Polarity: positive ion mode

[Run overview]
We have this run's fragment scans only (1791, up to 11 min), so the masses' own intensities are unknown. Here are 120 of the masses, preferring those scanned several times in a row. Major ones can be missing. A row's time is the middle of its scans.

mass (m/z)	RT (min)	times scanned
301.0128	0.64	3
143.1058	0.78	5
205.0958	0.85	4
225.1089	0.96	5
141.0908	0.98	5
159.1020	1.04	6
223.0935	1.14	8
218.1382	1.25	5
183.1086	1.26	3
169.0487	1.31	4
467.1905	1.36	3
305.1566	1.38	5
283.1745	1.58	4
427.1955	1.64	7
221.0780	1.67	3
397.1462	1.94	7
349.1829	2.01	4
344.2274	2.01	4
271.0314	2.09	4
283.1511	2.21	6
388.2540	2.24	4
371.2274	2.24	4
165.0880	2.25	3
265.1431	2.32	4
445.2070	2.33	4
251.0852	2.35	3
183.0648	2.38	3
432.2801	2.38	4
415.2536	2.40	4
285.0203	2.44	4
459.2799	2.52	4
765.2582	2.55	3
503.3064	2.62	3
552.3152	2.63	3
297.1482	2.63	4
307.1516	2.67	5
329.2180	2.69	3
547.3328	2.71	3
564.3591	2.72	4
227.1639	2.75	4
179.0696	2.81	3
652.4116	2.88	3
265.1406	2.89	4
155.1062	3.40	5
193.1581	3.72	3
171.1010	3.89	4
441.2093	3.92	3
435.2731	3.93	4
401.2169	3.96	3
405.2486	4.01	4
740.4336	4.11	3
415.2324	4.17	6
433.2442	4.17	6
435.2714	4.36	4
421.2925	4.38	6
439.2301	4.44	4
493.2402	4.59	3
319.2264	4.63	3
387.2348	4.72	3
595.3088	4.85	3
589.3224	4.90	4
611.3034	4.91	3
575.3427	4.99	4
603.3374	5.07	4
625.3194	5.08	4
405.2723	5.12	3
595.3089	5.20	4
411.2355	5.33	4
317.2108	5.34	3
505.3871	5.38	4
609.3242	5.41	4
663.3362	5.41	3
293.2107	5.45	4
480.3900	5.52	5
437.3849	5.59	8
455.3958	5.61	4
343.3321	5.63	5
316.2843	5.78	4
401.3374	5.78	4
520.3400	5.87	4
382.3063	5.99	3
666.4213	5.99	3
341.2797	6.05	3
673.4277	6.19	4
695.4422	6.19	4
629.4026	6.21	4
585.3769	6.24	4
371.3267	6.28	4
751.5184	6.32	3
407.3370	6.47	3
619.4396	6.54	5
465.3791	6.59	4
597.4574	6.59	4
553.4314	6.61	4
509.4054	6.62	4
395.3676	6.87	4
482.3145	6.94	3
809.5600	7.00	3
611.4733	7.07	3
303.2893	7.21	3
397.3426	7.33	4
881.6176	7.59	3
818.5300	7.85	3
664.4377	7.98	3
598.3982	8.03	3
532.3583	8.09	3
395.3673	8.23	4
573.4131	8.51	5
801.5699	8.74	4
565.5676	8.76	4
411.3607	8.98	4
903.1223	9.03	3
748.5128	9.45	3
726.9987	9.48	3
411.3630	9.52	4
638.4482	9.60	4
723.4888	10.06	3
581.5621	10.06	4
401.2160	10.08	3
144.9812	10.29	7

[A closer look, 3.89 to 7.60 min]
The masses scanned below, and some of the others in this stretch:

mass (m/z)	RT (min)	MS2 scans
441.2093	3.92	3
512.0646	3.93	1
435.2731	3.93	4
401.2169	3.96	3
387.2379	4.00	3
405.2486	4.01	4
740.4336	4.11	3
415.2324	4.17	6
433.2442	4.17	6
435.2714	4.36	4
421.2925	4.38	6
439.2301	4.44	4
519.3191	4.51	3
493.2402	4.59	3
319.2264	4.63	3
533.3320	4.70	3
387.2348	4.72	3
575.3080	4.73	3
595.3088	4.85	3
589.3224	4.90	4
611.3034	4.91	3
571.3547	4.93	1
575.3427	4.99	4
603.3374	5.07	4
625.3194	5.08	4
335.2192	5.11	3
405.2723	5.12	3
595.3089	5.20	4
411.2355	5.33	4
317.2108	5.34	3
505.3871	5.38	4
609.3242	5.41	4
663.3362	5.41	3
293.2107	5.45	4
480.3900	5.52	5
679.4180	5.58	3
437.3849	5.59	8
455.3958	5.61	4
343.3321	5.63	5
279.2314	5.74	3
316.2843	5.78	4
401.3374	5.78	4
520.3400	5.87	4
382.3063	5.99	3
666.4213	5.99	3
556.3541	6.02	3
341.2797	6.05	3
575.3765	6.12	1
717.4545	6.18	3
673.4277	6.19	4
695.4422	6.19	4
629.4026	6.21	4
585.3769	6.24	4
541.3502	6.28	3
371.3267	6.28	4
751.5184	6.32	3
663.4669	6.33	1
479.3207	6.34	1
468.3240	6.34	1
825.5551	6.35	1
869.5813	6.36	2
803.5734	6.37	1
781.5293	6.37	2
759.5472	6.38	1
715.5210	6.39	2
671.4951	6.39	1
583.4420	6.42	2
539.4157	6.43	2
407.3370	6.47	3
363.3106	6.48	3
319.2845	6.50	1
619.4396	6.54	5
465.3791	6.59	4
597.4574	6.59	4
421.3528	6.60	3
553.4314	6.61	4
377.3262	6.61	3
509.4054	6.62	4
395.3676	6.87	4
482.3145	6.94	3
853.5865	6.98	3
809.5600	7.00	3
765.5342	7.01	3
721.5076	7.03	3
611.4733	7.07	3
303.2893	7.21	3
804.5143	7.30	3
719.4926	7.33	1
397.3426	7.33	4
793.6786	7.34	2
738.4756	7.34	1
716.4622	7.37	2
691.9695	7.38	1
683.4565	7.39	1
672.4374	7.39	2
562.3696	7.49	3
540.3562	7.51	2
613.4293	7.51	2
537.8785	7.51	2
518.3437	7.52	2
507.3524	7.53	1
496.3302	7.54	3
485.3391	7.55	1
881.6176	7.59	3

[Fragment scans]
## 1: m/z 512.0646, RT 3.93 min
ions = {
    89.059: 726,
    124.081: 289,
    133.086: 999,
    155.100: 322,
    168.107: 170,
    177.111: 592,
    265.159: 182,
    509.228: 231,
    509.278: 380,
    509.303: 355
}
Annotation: Fragments with one fitting formula: 133.086 C6H13O3+, 89.059 C4H9O2+.

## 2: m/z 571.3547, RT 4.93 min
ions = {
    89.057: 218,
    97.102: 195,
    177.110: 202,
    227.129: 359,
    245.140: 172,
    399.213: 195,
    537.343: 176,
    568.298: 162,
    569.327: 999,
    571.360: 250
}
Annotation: No annotation.

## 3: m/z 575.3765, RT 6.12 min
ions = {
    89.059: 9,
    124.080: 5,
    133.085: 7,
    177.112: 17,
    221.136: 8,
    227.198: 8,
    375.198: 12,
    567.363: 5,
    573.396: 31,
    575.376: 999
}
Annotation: Ion C28H56NaO10+, likely [M+Na]+ of C28H56O10; structure open.

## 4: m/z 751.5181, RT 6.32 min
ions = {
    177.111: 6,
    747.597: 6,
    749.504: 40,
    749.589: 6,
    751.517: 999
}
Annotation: Tentative composition C37H76NaO13+. This ion alone may not settle the call.

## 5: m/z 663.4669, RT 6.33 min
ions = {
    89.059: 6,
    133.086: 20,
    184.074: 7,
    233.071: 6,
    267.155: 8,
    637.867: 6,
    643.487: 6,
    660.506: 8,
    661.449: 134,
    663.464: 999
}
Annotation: Tentative composition C33H68NaO11+. This ion alone may not settle the call.

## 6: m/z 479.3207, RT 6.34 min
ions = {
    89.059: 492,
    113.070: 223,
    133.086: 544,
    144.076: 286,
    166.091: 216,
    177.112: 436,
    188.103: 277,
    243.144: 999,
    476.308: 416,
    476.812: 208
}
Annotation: Fragments with one fitting formula: 144.076 C5H10N3O2+, 113.070 C5H9N2O+, 89.059 C4H9O2+.

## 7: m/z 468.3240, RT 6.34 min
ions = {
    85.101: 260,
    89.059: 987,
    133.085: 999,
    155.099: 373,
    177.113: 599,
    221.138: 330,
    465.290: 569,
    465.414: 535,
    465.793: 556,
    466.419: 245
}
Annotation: Fragments with one fitting formula: 89.059 C4H9O2+, 85.101 C6H13+.

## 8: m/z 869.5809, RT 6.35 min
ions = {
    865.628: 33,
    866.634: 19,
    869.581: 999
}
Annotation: Tentative composition C42H86NaO16+. This ion alone may not settle the call.

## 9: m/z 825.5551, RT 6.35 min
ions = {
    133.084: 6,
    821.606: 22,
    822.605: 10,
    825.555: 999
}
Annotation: Tentative composition C40H82NaO15+. This ion alone may not settle the call.

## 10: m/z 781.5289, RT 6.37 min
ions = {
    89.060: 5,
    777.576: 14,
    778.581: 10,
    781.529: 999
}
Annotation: Tentative composition C38H78NaO14+. This ion alone may not settle the call.

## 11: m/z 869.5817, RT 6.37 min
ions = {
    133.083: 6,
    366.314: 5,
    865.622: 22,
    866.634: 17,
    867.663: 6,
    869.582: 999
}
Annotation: Tentative composition C42H86NaO16+. This ion alone may not settle the call.

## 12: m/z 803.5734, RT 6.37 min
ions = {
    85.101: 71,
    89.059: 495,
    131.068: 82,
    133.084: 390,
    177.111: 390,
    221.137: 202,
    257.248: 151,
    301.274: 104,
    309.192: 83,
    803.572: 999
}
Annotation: Tentative composition C40H83O15+. This ion alone may not settle the call. (p = 0.73).
Peaks: 85.101: C6H13+; 89.059: C4H9O2+; 133.084: C6H13O3+; 177.111: C8H17O4+; 221.137: C10H21O5+; 803.572: C40H83O15+ (precursor)

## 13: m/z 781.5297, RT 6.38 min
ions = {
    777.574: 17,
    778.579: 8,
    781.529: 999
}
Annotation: Tentative composition C38H78NaO14+. This ion alone may not settle the call.

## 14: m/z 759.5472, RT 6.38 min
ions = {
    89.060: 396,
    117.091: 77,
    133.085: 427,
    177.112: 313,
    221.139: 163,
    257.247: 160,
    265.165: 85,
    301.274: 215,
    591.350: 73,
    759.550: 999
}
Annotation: Fragments with one fitting formula: 133.085 C6H13O3+, 117.091 C6H13O2+, 89.060 C4H9O2+.

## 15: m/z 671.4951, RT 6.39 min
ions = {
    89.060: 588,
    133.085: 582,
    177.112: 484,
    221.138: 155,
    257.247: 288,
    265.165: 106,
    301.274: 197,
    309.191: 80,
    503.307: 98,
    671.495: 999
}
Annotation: Fragments with one fitting formula: 133.085 C6H13O3+, 89.060 C4H9O2+.

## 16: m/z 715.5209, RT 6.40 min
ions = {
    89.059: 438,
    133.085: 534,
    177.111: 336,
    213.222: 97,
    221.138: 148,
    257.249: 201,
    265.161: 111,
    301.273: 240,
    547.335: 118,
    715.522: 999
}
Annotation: Fragments with one fitting formula: 133.085 C6H13O3+, 89.059 C4H9O2+.

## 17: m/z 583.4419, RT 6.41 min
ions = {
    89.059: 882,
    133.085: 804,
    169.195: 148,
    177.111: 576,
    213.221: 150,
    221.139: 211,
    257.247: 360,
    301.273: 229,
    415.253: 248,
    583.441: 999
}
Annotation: [M+H]+ of C30H62O10; a weak lead is Polidocanol, CCCCCCCCCCCCOCCOCCOCCOCCOCCOCCOCCOCCOCCO or something close to it. (p = 0.58). Class: Organooxygen compounds.
Peaks: 89.059: C4H9O2+; 133.085: C6H13O3+; 169.195: C12H25+; 177.111: C8H17O4+; 213.221: C14H29O+; 257.247: C16H33O2+; 301.273: C18H37O3+; 415.253: C18H39O10+; 583.441: C30H63O10+ (precursor)

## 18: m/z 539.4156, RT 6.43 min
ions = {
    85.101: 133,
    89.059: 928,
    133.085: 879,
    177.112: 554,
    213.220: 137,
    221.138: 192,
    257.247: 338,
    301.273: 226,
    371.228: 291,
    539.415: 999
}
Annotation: [M+H]+ of C28H58O9; a weak lead is Octaethylene glycol monododecyl ether, CCCCCCCCCCCCOCCOCCOCCOCCOCCOCCOCCOCCO or something close to it. (p = 0.51). Class: Organooxygen compounds.
Peaks: 85.101: C6H13+; 89.059: C4H9O2+; 133.085: C6H13O3+; 177.112: C8H17O4+; 213.220: C14H29O+; 221.138: C10H21O5+; 257.247: C16H33O2+; 301.273: C18H37O3+; 371.228: C16H35O9+; 539.415: C28H59O9+ (precursor)

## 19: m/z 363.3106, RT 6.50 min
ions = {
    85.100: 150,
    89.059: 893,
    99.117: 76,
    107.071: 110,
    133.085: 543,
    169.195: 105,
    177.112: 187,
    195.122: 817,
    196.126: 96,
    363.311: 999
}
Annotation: [M+H]+ of C20H42O5; a weak lead is 3,6,9,12-Tetraoxatetracosan-1-ol, CCCCCCCCCCCCOCCOCCOCCOCCO or something close to it. (p = 0.58). Class: Organooxygen compounds.
Peaks: 85.100: C6H13+; 99.117: C7H15+; 107.071: C4H11O3+; 169.195: C12H25+; 195.122: C8H19O5+; 363.311: C20H43O5+ (precursor)
Candidates for C20H42O5 [M+H]+, with the chance of each: 3,6,9,12-Tetraoxatetracosan-1-ol, CCCCCCCCCCCCOCCOCCOCCOCCO 0.41; something else 0.59

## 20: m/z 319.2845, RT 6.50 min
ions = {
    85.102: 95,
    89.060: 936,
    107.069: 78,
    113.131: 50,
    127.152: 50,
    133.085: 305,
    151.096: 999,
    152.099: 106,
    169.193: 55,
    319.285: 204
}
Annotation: Ion C18H39O4+, likely [M+H]+ of C18H38O4; structure open. This scan alone may not settle the call. (p = 0.78).
Peaks: 107.069: C4H11O3+; 113.131: C8H17+; 151.096: C6H15O4+; 319.285: C18H39O4+ (precursor)

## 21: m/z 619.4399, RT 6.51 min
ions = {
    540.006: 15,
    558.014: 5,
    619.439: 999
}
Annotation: Tentative composition C31H64NaO10+. This ion alone may not settle the call.

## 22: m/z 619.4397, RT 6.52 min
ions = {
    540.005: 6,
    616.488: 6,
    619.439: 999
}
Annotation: Tentative composition C31H64NaO10+. This ion alone may not settle the call.

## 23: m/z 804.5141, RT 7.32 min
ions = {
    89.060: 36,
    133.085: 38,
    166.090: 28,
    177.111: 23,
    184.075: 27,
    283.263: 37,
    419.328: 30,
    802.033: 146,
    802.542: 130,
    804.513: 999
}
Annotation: Fragments with one fitting formula: 133.085 C6H13O3+, 89.060 C4H9O2+.

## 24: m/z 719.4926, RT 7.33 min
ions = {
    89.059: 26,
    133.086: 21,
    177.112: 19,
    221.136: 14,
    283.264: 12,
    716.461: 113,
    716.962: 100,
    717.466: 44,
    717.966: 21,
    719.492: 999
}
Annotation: Tentative composition C36H72NaO12+.

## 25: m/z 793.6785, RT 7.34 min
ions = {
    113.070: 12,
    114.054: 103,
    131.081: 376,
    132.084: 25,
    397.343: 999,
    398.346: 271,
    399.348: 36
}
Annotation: Tentative composition C46H89N4O6+. This ion alone may not settle the call. (p = 0.63).
Peaks: 114.054: C5H8NO2+; 131.081: C5H11N2O2+; 397.343: C26H43N3+•

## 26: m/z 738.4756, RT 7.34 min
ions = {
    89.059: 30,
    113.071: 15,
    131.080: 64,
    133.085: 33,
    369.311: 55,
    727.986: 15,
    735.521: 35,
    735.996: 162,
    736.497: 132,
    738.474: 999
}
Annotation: Fragments with one fitting formula: 131.080 C5H11N2O2+, 89.059 C4H9O2+.

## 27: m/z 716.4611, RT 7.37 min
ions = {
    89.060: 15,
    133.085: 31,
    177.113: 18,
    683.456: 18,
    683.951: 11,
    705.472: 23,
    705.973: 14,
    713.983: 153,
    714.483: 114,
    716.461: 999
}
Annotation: Tentative composition C34H70NO12S+. This scan alone may not settle the call.

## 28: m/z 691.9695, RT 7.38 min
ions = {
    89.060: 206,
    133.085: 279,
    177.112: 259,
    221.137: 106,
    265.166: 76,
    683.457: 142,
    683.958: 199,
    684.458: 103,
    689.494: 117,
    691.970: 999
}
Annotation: Fragments with one fitting formula: 133.085 C6H13O3+, 89.060 C4H9O2+.

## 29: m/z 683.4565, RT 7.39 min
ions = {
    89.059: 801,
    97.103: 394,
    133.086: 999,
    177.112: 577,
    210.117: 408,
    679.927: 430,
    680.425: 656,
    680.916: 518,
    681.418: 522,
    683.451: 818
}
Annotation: Fragments with one fitting formula: 133.086 C6H13O3+, 89.059 C4H9O2+.

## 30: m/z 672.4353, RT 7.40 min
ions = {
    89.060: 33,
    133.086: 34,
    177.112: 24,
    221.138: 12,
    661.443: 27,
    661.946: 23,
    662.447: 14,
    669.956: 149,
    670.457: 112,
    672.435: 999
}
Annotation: Fragments with one fitting formula: 133.086 C6H13O3+, 89.060 C4H9O2+.

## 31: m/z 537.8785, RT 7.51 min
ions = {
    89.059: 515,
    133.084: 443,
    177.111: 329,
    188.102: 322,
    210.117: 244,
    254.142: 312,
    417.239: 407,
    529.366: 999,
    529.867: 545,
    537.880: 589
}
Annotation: Fragments with one fitting formula: 89.059 C4H9O2+.

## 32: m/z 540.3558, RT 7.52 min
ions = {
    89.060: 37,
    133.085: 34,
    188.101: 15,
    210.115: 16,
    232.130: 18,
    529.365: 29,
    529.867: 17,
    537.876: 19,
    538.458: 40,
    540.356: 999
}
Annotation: Fragments with one fitting formula: 89.060 C4H9O2+.

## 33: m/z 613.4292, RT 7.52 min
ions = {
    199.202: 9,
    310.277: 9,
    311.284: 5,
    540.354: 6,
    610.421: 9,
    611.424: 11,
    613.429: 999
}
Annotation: Tentative composition C32H62NaO9+. This scan alone may not settle the call.

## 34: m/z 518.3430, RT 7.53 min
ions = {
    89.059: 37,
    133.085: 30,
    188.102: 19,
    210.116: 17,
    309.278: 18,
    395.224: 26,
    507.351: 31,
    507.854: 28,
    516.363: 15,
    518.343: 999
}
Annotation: Fragments with one fitting formula: 133.085 C6H13O3+, 89.059 C4H9O2+.

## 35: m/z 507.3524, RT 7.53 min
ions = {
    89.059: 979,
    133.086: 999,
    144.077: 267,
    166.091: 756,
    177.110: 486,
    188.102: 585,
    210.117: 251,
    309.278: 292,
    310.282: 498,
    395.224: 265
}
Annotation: Fragments with one fitting formula: 133.086 C6H13O3+, 89.059 C4H9O2+.

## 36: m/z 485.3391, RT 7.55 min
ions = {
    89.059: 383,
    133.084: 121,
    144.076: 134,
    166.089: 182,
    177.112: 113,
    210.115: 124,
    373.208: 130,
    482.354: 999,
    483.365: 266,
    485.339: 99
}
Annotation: Fragments with one fitting formula: 144.076 C5H10N3O2+, 89.059 C4H9O2+.

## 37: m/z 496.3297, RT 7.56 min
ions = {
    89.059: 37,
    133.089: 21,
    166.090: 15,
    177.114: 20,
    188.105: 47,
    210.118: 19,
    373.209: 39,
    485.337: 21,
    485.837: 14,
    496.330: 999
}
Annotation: Fragments with one fitting formula: 89.059 C4H9O2+.

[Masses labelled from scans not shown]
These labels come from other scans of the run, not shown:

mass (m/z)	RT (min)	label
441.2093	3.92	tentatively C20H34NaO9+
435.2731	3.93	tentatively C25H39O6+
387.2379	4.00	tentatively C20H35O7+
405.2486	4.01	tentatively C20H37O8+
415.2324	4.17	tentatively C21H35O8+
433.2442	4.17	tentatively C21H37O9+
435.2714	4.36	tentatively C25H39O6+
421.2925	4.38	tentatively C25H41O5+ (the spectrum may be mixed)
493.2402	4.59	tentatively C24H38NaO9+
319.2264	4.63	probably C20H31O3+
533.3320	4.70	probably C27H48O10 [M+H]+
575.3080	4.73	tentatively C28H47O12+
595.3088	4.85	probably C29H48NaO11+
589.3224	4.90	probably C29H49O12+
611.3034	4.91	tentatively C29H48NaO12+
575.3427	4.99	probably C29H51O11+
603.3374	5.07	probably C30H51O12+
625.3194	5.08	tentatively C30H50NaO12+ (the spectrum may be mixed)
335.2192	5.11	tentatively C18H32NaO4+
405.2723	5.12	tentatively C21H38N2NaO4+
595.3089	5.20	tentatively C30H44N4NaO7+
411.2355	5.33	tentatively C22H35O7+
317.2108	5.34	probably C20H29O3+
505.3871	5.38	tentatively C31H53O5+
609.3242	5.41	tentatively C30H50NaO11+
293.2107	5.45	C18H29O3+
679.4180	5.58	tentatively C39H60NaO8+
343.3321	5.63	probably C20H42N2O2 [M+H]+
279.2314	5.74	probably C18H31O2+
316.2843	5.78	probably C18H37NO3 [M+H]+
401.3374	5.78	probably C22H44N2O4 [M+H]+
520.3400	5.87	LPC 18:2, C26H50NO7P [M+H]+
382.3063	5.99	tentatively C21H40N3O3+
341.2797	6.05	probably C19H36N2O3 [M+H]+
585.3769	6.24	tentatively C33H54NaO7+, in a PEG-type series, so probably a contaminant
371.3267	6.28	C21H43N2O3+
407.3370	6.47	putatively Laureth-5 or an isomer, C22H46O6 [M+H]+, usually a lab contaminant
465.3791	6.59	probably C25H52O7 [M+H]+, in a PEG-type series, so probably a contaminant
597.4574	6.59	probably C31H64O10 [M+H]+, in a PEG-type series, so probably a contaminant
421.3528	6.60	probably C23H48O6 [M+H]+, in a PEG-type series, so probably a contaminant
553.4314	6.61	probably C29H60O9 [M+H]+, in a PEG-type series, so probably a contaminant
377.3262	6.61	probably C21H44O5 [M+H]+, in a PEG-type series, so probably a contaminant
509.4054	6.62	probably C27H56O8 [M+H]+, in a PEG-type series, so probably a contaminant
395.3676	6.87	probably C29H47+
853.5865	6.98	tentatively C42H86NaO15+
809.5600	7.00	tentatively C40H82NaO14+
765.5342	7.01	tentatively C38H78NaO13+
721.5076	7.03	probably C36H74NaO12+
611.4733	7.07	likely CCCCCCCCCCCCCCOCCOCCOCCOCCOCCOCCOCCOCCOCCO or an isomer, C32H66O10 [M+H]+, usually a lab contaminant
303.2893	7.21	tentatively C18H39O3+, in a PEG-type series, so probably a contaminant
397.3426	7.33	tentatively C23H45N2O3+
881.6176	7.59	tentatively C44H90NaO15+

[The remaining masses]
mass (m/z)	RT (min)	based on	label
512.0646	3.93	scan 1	unlabelled
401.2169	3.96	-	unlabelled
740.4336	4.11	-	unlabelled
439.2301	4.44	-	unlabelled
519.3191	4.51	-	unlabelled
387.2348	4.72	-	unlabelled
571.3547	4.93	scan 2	unlabelled
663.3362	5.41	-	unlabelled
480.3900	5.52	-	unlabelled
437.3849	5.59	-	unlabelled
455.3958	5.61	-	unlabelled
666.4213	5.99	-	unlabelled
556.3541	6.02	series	likely a PEG-type polymer or detergent, in a series with steps of C2H4O
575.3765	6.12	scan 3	probably C28H56O10 [M+Na]+
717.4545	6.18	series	likely a PEG-type polymer or detergent, in a series with steps of C2H4O
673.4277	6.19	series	likely a PEG-type polymer or detergent, in a series with steps of C2H4O
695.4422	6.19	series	likely a PEG-type polymer or detergent, in a series with steps of C2H4O
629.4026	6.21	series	likely a PEG-type polymer or detergent, in a series with steps of C2H4O
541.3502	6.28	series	likely a PEG-type polymer or detergent, in a series with steps of C2H4O
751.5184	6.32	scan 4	tentatively C37H76NaO13+
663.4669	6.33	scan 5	tentatively C33H68NaO11+
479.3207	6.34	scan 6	unlabelled
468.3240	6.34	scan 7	unlabelled
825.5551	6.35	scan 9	tentatively C40H82NaO15+, in a PEG-type series, so probably a contaminant
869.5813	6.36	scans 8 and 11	tentatively C42H86NaO16+, in a PEG-type series, so probably a contaminant
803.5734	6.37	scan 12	tentatively C40H83O15+, in a PEG-type series, so probably a contaminant
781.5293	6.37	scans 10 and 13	tentatively C38H78NaO14+, in a PEG-type series, so probably a contaminant
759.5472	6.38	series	likely a PEG-type polymer or detergent, in a series with steps of C2H4O
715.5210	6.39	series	likely a PEG-type polymer or detergent, in a series with steps of C2H4O
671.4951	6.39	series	likely a PEG-type polymer or detergent, in a series with steps of C2H4O
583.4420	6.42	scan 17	tentatively Polidocanol or an isomer, C30H62O10 [M+H]+, usually a lab contaminant
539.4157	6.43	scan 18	tentatively Octaethylene glycol monododecyl ether or an isomer, C28H58O9 [M+H]+, usually a lab contaminant
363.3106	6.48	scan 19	tentatively 3,6,9,12-Tetraoxatetracosan-1-ol or an isomer, C20H42O5 [M+H]+, usually a lab contaminant
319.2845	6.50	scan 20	probably C18H38O4 [M+H]+, in a PEG-type series, so probably a contaminant
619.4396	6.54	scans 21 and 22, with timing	probably [M+Na]+ of the molecule that gives 597.4574 (C31H64O10), in a PEG-type series, so probably a contaminant
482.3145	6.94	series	likely a PEG-type polymer or detergent, in a series with steps of C2H4O
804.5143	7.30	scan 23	unlabelled
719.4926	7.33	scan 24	tentatively C36H72NaO12+
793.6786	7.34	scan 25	tentatively C46H89N4O6+
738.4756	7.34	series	likely a PEG-type polymer or detergent, in a series with steps of C2H4O
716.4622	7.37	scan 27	tentatively C34H70NO12S+, in a PEG-type series, so probably a contaminant
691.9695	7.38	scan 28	unlabelled
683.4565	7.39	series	likely a PEG-type polymer or detergent, in a series with steps of C2H4O
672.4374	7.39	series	likely a PEG-type polymer or detergent, in a series with steps of C2H4O
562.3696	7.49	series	likely a PEG-type polymer or detergent, in a series with steps of C2H4O
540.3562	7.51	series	likely a PEG-type polymer or detergent, in a series with steps of C2H4O
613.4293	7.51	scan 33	tentatively C32H62NaO9+
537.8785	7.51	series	likely a PEG-type polymer or detergent, in a series with steps of C2H4O
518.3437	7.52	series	likely a PEG-type polymer or detergent, in a series with steps of C2H4O
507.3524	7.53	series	likely a PEG-type polymer or detergent, in a series with steps of C2H4O
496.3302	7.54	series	likely a PEG-type polymer or detergent, in a series with steps of C2H4O
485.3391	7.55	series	likely a PEG-type polymer or detergent, in a series with steps of C2H4O

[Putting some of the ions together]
- At 6.59 min, 2 masses probably come from one molecule, C31H64O10, in a PEG-type series, so probably a contaminant: 597.4574 [M+H]+ and 619.4396 [M+Na]+.